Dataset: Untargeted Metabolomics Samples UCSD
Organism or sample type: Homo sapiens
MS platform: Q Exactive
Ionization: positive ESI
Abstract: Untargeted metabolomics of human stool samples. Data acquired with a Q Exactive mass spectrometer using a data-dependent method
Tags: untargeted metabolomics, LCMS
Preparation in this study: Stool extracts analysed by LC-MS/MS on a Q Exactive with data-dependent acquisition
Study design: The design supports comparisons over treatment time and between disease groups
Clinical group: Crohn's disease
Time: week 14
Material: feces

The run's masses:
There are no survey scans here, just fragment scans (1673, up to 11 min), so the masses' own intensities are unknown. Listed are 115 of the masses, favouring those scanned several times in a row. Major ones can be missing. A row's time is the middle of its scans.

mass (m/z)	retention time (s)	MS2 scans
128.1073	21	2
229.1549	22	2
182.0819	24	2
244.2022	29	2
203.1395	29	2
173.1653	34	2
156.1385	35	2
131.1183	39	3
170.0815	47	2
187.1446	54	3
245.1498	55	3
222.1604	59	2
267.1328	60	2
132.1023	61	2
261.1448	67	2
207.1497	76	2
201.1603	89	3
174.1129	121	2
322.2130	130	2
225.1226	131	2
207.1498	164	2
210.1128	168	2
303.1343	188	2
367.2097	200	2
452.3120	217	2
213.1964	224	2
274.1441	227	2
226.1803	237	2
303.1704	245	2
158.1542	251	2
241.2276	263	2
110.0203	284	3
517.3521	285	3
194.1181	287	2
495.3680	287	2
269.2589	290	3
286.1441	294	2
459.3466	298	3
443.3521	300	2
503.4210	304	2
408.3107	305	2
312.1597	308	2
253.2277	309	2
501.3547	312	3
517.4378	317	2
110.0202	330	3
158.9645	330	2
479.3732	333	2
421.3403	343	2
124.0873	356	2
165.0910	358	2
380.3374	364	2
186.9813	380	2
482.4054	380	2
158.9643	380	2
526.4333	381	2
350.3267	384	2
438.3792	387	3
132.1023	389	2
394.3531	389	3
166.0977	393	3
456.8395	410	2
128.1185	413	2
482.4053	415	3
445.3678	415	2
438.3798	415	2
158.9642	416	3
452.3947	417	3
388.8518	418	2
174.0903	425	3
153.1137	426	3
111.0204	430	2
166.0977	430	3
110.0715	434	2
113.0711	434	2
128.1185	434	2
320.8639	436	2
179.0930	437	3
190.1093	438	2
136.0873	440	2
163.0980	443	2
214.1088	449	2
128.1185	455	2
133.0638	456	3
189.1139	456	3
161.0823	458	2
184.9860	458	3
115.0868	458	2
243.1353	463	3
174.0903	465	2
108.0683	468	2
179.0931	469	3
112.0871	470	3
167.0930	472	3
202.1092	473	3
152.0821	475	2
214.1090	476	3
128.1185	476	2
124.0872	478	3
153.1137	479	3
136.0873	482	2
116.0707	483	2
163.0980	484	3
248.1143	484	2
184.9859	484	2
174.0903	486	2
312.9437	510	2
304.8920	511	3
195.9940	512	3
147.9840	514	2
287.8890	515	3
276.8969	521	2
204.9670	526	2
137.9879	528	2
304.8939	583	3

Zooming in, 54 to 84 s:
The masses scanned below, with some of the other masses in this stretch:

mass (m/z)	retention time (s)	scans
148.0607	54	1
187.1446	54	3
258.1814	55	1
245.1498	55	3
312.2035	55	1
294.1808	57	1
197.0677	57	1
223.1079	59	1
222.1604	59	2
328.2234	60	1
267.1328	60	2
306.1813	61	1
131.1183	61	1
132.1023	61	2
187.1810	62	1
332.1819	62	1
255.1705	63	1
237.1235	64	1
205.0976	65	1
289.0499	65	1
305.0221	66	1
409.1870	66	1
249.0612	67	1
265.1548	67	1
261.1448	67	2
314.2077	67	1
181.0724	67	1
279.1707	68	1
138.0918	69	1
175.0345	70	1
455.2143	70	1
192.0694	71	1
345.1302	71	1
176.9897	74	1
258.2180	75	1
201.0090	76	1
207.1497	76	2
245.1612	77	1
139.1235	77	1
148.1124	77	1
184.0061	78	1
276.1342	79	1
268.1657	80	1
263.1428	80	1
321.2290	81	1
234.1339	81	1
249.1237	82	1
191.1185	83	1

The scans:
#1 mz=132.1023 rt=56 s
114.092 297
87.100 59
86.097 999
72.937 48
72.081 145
C6H14NO2+; most likely C6H13NO2 as [M+H]+. No structure assigned. Class: Carboxylic acids and derivatives.
Candidates for C6H13NO2 [M+H]+, with the chance of each:
  0.49 Leucine, CC(C)CC(N)C(=O)O
  0.10 Isoleucine, CCC(C)C(N)C(=O)O
  0.41 not listed
Annotated peaks:
  114.092 C6H12NO+ (loss of H2O)
  86.097 C5H12N+ (loss of CH2O2)
  72.081 C4H10N+ (loss of C2H4O2)

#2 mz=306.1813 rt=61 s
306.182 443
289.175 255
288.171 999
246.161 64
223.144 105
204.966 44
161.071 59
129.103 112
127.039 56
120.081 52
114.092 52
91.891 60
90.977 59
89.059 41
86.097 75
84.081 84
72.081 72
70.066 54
C16H24N3O3+; most likely C16H23N3O3 as [M+H]+. No structure assigned.
Annotated peaks:
  306.182 precursor
  288.171 C16H22N3O2+ (loss of H2O)
  246.161 C14H20N3O+ (loss of C2H4O2)
  223.144 C12H19N2O2+ (loss of C4H5NO)
  161.071 C9H9N2O+
  129.103 C6H13N2O+
  127.039 C6H7O3+
  120.081 C8H10N+
  114.092 C6H12NO+
  86.097 C5H12N+
  84.081 C5H10N+
  72.081 C4H10N+
  70.066 C4H8N+

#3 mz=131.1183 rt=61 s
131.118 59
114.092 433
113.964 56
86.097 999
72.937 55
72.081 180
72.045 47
The ion is C6H15N2O+.
Candidates for C6H14N2O [M+H]+, with the chance of each:
  0.18 N-acetylputrescine, CC(=O)NCCCCN
  0.04 N-(5-aminopentyl)formamide, NCCCCCNC=O
  0.78 not listed
Annotated peaks:
  131.118 precursor
  114.092 C6H12NO+ (loss of NH3)
  86.097 C5H12N+ (loss of CH3NO)
  72.081 C4H10N+ (loss of C2H5NO)
  72.045 C3H6NO+ (loss of C3H9N)

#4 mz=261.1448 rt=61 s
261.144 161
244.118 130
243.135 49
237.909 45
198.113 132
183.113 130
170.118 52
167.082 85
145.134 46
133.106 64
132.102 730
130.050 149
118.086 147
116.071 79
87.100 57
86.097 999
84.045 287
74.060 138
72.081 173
Level 3: C11H20N2O5 | [M+H]+ | gamma-Glutamylleucine or isomer | CC(C)CC(NC(=O)CCC(N)C(=O)O)C(=O)O. Compound class: Organic acids and derivatives > Carboxylic acids and derivatives.
Annotated peaks:
  261.144 precursor
  244.118 C11H18NO5+ (loss of NH3)
  243.135 C11H19N2O4+ (loss of H2O)
  198.113 C10H16NO3+ (loss of CH5NO2)
  170.118 C9H16NO2+ (loss of C2H5NO3)
  132.102 C6H14NO2+
  130.050 C5H8NO3+
  86.097 C5H12N+
  84.045 C4H6NO+

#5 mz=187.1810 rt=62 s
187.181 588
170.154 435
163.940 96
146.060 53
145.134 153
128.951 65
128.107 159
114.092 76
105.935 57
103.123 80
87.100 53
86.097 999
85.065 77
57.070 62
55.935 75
C10H23N2O+; most likely C10H22N2O as [M+H]+. No structure assigned.
Annotated peaks:
  187.181 precursor
  170.154 C10H20NO+ (loss of NH3)
  145.134 C7H17N2O+ (loss of C3H6)
  128.107 C7H14NO+ (loss of C3H9N)
  114.092 C6H12NO+ (loss of C4H11N)
  103.123 C5H15N2+ (loss of C5H8O)
  86.097 C5H12N+
  85.065 C5H9O+
  57.070 C4H9+

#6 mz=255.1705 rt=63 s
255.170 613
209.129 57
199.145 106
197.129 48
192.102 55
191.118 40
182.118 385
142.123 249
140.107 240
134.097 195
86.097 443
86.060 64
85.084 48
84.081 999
Best ion formula, uncertain: C13H23N2O3+. This ion alone may not settle the call.
Annotated peaks:
  255.170 precursor
  209.129 C11H17N2O2+ (loss of C2H6O)
  199.145 C10H19N2O2+ (loss of C3H4O)
  197.129 C10H17N2O2+ (loss of C3H6O)
  192.102 C11H14NO2+
  191.118 C11H15N2O+
  182.118 C10H16NO2+ (loss of C3H7NO)
  142.123 C8H16NO+
  140.107 C8H14NO+
  134.097 C9H12N+
  86.097 C5H12N+
  86.060 C4H8NO+
  84.081 C5H10N+

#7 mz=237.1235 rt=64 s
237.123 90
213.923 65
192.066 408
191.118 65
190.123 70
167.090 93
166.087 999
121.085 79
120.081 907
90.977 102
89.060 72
The ion is C12H17N2O3+. Class: Carboxylic acids and derivatives.
Candidates for C12H16N2O3 [M+H]+, with the chance of each:
  0.29 Ala-phe, CC(N)C(=O)NC(Cc1ccccc1)C(=O)O
  0.08 2-(ethylcarbamoylamino)-3-phenylpropanoic acid, CCNC(=O)NC(Cc1ccccc1)C(=O)O
  0.03 beta-Ala-Phe, NCCC(=O)NC(Cc1ccccc1)C(=O)O
  0.60 not listed
Annotated peaks:
  237.123 precursor
  192.066 C10H10NO3+ (loss of C2H7N)
  191.118 C11H15N2O+ (loss of CH2O2)
  166.087 C9H12NO2+ (loss of C3H5NO)
  120.081 C8H10N+

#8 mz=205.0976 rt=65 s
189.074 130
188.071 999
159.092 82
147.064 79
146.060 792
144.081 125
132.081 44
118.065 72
Putatively Tryptophan (C11H12N2O2, [M+H]+): NC(Cc1c[nH]c2ccccc12)C(=O)O Could also be O=C(O)CNCc1c[nH]c2ccccc12. Compound class: Indoles and derivatives.
Annotated peaks:
  188.071 C11H10NO2+ (loss of NH3)
  159.092 C10H11N2+ (loss of CH2O2)
  146.060 C9H8NO+ (loss of C2H5NO)
  144.081 C10H10N+ (loss of CH3NO2)
  132.081 C9H10N+ (loss of C2H3NO2)
  118.065 C8H8N+ (loss of C3H5NO2)

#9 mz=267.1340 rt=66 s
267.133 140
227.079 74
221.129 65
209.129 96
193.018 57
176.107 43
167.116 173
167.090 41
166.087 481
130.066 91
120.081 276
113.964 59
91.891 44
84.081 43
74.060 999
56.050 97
C13H18N2O4, [M+H]+: H-Thr-Phe-OH or an isomer (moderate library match). OC(=O)C(Cc1ccccc1)NC(=O)C(N)C(C)O.
Annotated peaks:
  267.133 precursor
  221.129 C12H17N2O2+ (loss of CH2O2)
  176.107 C11H14NO+ (loss of C2H5NO3)
  166.087 C9H12NO2+
  120.081 C8H10N+
  84.081 C5H10N+
  74.060 C3H8NO+
  56.050 C3H6N+

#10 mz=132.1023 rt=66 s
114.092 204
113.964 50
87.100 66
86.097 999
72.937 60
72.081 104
The ion is C6H14NO2+. Class: Carboxylic acids and derivatives. Possibly formed in the source.
Annotated peaks:
  114.092 C6H12NO+ (loss of H2O)
  86.097 C5H12N+ (loss of CH2O2)
  72.081 C4H10N+ (loss of C2H4O2)

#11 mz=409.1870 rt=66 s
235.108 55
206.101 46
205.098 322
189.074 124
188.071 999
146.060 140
Comes out with scan 8, and the two masses fit one molecule, C11H12N2O2, as [M+H]+ there and [2M+H]+ here. That would make the ion C22H25N4O4+.
Annotated peaks:
  235.108 C12H15N2O3+
  205.098 C11H13N2O2+
  188.071 C11H10NO2+
  146.060 C9H8NO+

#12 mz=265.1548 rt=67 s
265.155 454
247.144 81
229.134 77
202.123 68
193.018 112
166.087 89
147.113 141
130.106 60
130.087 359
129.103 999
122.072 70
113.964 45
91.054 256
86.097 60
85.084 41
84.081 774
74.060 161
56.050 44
C14H21N2O3+; most likely C14H20N2O3 as [M+H]+. No structure assigned. Class: Carboxylic acids and derivatives.
Candidates for C14H20N2O3 [M+H]+, with the chance of each:
  0.12 6-amino-2-[(2-phenylacetyl)amino]hexanoic acid, NCCCCC(NC(=O)Cc1ccccc1)C(=O)O (in silico)
  0.88 not listed
Annotated peaks:
  265.155 precursor
  247.144 C14H19N2O2+ (loss of H2O)
  229.134 C14H17N2O+ (loss of 2 H2O)
  202.123 C13H16NO+ (loss of CH5NO2)
  166.087 C9H12NO2+ (loss of C5H9NO)
  147.113 C6H15N2O2+
  130.087 C6H12NO2+
  129.103 C6H13N2O+
  91.054 C7H7+
  86.097 C5H12N+
  84.081 C5H10N+
  74.060 C3H8NO+
  56.050 C3H6N+

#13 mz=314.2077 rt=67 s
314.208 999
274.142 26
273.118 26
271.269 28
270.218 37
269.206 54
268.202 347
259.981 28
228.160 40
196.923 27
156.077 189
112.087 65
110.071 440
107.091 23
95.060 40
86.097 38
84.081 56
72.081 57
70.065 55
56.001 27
The ion is C15H28N3O4+.
Annotated peaks:
  314.208 precursor
  270.218 C14H28N3O2+ (loss of CO2)
  268.202 C14H26N3O2+ (loss of CH2O2)
  228.160 C12H22NO3+ (loss of C3H6N2O)
  156.077 C6H10N3O2+
  112.087 C5H10N3+
  110.071 C5H8N3+
  95.060 C5H7N2+
  86.097 C5H12N+
  84.081 C5H10N+
  72.081 C4H10N+
  70.065 C4H8N+

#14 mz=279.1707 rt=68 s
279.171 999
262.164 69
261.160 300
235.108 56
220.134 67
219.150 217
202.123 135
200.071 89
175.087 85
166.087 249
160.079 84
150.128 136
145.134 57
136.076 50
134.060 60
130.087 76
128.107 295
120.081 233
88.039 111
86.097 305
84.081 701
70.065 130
The ion is C15H23N2O3+.
Candidates for C15H22N2O3 [M+H]+, with the chance of each:
  0.16 N1-acetyl-N7-o-hydroxyphenylacetyl cadaverine, CC(=O)NCCCCCNC(=O)Cc1ccccc1O
  0.06 CC(=O)NCCCCCNC(=O)C(O)c1ccccc1 (in silico)
  0.78 not listed
Annotated peaks:
  279.171 precursor
  261.160 C15H21N2O2+ (loss of H2O)
  235.108 C12H15N2O3+ (loss of C3H8)
  220.134 C13H18NO2+ (loss of C2H5NO)
  219.150 C13H19N2O+ (loss of C2H4O2)
  202.123 C13H16NO+ (loss of C2H7NO2)
  175.087 C10H11N2O+
  166.087 C9H12NO2+
  150.128 C10H16N+
  145.134 C7H17N2O+
  136.076 C8H10NO+
  134.060 C8H8NO+
  130.087 C6H12NO2+
  128.107 C7H14NO+
  120.081 C8H10N+
  88.039 C3H6NO2+
  86.097 C5H12N+
  84.081 C5H10N+
  70.065 C4H8N+

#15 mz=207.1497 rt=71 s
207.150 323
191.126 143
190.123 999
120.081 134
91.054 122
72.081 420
C12H19N2O+; most likely C12H18N2O as [M+H]+. No structure assigned. Class: Benzene and substituted derivatives.
Candidates for C12H18N2O [M+H]+, with the chance of each:
  0.22 N-(4-aminobutyl)-2-phenylacetamide, NCCCCNC(=O)Cc1ccccc1 (in silico)
  0.78 not listed
Annotated peaks:
  207.150 precursor
  190.123 C12H16NO+ (loss of NH3)
  120.081 C8H10N+ (loss of C4H9NO)
  91.054 C7H7+
  72.081 C4H10N+

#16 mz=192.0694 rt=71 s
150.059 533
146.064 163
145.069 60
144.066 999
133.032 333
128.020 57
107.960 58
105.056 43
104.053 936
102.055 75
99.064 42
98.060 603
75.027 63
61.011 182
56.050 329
[M+H]+, C7H13NO3S, S(C)CCC(NC(C)=O)C(=O)O, N-acetyl-dl-methionine [level 2] Alternative with the same formula: CCCC(=O)NC(CS)C(=O)O.
Annotated peaks:
  150.059 C5H12NO2S+ (loss of C2H2O)
  146.064 C6H12NOS+ (loss of CH2O2)
  144.066 C6H10NO3+ (loss of CH4S)
  133.032 C5H9O2S+ (loss of C2H5NO)
  104.053 C4H10NS+ (loss of C3H4O3)
  102.055 C4H8NO2+ (loss of C3H6OS)
  98.060 C5H8NO+ (loss of C2H6O2S)
  61.011 C2H5S+
  56.050 C3H6N+

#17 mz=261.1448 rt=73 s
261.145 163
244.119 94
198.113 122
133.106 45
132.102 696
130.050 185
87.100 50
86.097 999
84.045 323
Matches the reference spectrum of gamma-Glutamylleucine. Formula C11H20N2O5, ion [M+H]+, structure CC(C)CC(NC(=O)CCC(N)C(=O)O)C(=O)O. Isomers are not excluded.
Annotated peaks:
  261.145 precursor
  244.119 C11H18NO5+ (loss of NH3)
  198.113 C10H16NO3+ (loss of CH5NO2)
  132.102 C6H14NO2+
  130.050 C5H8NO3+
  86.097 C5H12N+
  84.045 C4H6NO+

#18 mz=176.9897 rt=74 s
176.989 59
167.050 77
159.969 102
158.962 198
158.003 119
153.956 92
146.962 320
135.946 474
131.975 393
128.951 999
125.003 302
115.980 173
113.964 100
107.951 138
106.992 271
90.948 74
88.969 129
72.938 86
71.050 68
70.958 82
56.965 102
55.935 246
Likely inorganic or metal-containing ion.

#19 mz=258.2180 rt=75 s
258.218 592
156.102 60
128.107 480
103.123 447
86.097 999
C13H28N3O2+; most likely C13H27N3O2 as [M+H]+. No structure assigned. Class: Carboxylic acids and derivatives.
Candidates for C13H27N3O2 [M+H]+, with the chance of each:
  0.10 CC(=O)NC(CC(C)C)C(=O)NCCCCCN (in silico)
  0.08 CCC(C)C(NC(C)=O)C(=O)NCCCCCN (in silico)
  0.82 not listed
Annotated peaks:
  258.218 precursor
  156.102 C8H14NO2+
  128.107 C7H14NO+
  103.123 C5H15N2+
  86.097 C5H12N+

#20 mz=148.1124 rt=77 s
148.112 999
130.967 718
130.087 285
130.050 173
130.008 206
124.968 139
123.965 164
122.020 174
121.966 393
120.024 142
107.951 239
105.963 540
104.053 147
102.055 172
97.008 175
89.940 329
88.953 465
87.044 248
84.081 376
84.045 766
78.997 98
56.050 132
Best ion formula, uncertain: C10H14N+. Possibly formed in the source. Some main peaks are unassigned, so the spectrum may be mixed.

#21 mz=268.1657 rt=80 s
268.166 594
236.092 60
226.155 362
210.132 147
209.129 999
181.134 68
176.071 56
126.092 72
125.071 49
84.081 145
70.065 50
C13H22N3O3+; most likely C13H21N3O3 as [M+H]+. No structure assigned. Class: Carboxylic acids and derivatives.
Candidates for C13H21N3O3 [M+H]+, with the chance of each:
  0.21 CC(=O)NCCCCC1NC(=O)C2CCCN2C1=O (in silico)
  0.79 not listed
Annotated peaks:
  268.166 precursor
  226.155 C11H20N3O2+ (loss of C2H2O)
  209.129 C11H17N2O2+ (loss of C2H5NO)
  181.134 C10H17N2O+ (loss of C3H5NO2)
  176.071 C10H10NO2+
  126.092 C7H12NO+
  125.071 C6H9N2O+
  84.081 C5H10N+
  70.065 C4H8N+

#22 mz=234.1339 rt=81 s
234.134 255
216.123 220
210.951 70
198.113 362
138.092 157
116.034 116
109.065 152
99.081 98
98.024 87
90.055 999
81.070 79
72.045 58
C10H20NO5+; most likely C10H19NO5 as [M+H]+. No structure assigned.
Candidates for C10H19NO5 [M+H]+, with the chance of each:
  0.20 CC(O)C(C)(C)C(O)C(=O)NCCC(=O)O
  0.10 CCC(C)(CO)C(O)C(=O)NCCC(=O)O (in silico)
  0.03 CC(C)(CCO)C(O)C(=O)NCCC(=O)O
  0.67 not listed
Annotated peaks:
  234.134 precursor
  216.123 C10H18NO4+ (loss of H2O)
  198.113 C10H16NO3+ (loss of 2 H2O)
  138.092 C8H12NO+
  116.034 C4H6NO3+
  109.065 C7H9O+
  99.081 C6H11O+
  98.024 C4H4NO2+
  90.055 C3H8NO2+
  81.070 C6H9+
  72.045 C3H6NO+

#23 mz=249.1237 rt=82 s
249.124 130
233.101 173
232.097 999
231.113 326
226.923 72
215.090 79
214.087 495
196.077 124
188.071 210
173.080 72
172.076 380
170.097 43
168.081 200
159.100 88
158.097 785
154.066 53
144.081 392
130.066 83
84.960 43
C13H17N2O3+; most likely C13H16N2O3 as [M+H]+. No structure assigned.
Candidates for C13H16N2O3 [M+H]+, with the chance of each:
  0.19 2-amino-3-[2-(2-hydroxyethyl)-1H-indol-3-yl]propanoic acid, NC(Cc1c(CCO)[nH]c2ccccc12)C(=O)O
  0.03 NC(CC12OCCC1Nc1ccccc12)C(=O)O
  0.03 NC(CC12CCOC1Nc1ccccc12)C(=O)O
  0.75 not listed
Annotated peaks:
  249.124 precursor
  232.097 C13H14NO3+ (loss of NH3)
  231.113 C13H15N2O2+ (loss of H2O)
  214.087 C13H12NO2+ (loss of H2O + NH3)
  196.077 C13H10NO+ (loss of 2 H2O + NH3)
  188.071 C11H10NO2+ (loss of C2H7NO)
  172.076 C11H10NO+ (loss of C2H7NO2)
  170.097 C12H12N+ (loss of CH5NO3)
  168.081 C12H10N+
  158.097 C11H12N+ (loss of C2H5NO3)
  154.066 C11H8N+
  144.081 C10H10N+
  130.066 C9H8N+

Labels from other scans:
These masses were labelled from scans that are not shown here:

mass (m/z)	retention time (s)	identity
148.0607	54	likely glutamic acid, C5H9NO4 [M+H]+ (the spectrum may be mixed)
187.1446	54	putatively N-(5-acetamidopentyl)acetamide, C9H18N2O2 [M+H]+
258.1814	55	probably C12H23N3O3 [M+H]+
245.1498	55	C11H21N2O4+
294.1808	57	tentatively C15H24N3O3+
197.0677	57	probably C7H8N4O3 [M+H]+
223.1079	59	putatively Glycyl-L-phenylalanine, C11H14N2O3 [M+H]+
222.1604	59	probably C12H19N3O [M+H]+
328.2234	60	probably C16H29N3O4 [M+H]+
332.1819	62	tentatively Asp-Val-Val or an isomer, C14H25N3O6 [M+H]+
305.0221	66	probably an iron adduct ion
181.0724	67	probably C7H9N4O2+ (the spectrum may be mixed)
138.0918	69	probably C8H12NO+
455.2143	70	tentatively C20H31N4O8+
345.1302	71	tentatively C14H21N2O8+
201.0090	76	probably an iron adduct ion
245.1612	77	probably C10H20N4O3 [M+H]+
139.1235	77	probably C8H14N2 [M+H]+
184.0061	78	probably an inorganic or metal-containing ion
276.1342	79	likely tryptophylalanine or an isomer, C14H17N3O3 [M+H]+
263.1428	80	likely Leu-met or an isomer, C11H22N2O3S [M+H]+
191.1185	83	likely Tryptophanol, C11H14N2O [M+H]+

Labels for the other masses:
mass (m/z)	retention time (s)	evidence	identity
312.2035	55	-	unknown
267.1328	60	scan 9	tentatively H-Thr-Phe-OH or an isomer, C13H18N2O4 [M+H]+
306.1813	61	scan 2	probably C16H23N3O3 [M+H]+
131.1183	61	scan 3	C6H15N2O+
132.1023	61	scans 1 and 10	probably C6H13NO2 [M+H]+
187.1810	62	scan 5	probably C10H22N2O [M+H]+
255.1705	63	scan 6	tentatively C13H23N2O3+
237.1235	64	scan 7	C12H17N2O3+
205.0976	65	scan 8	putatively Tryptophan or an isomer, C11H12N2O2 [M+H]+
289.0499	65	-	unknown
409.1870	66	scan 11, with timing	probably [2M+H]+ of the molecule that gives 205.0976 (putatively Tryptophan or an isomer)
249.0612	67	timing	probably [M+2Na-H]+ of the molecule that gives 205.0976 (putatively Tryptophan or an isomer)
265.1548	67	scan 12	probably C14H20N2O3 [M+H]+
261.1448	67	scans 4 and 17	putatively gamma-Glutamylleucine or an isomer, C11H20N2O5 [M+H]+
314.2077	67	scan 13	C15H28N3O4+
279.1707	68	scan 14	C15H23N2O3+
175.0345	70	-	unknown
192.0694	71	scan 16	putatively N-acetyl-dl-methionine or an isomer, C7H13NO3S [M+H]+
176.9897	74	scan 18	probably an inorganic or metal-containing ion
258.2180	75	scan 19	probably C13H27N3O2 [M+H]+
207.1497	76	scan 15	probably C12H18N2O [M+H]+
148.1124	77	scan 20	tentatively C10H14N+ (the spectrum may be mixed)
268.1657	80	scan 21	probably C13H21N3O3 [M+H]+
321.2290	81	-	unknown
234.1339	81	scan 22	probably C10H19NO5 [M+H]+
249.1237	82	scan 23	probably C13H16N2O3 [M+H]+

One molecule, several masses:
- At 65 s, 3 masses probably come from one molecule, putatively Tryptophan or an isomer (C11H12N2O2): 205.0976 [M+H]+, 249.0612 [M+2Na-H]+ and 409.1870 [2M+H]+.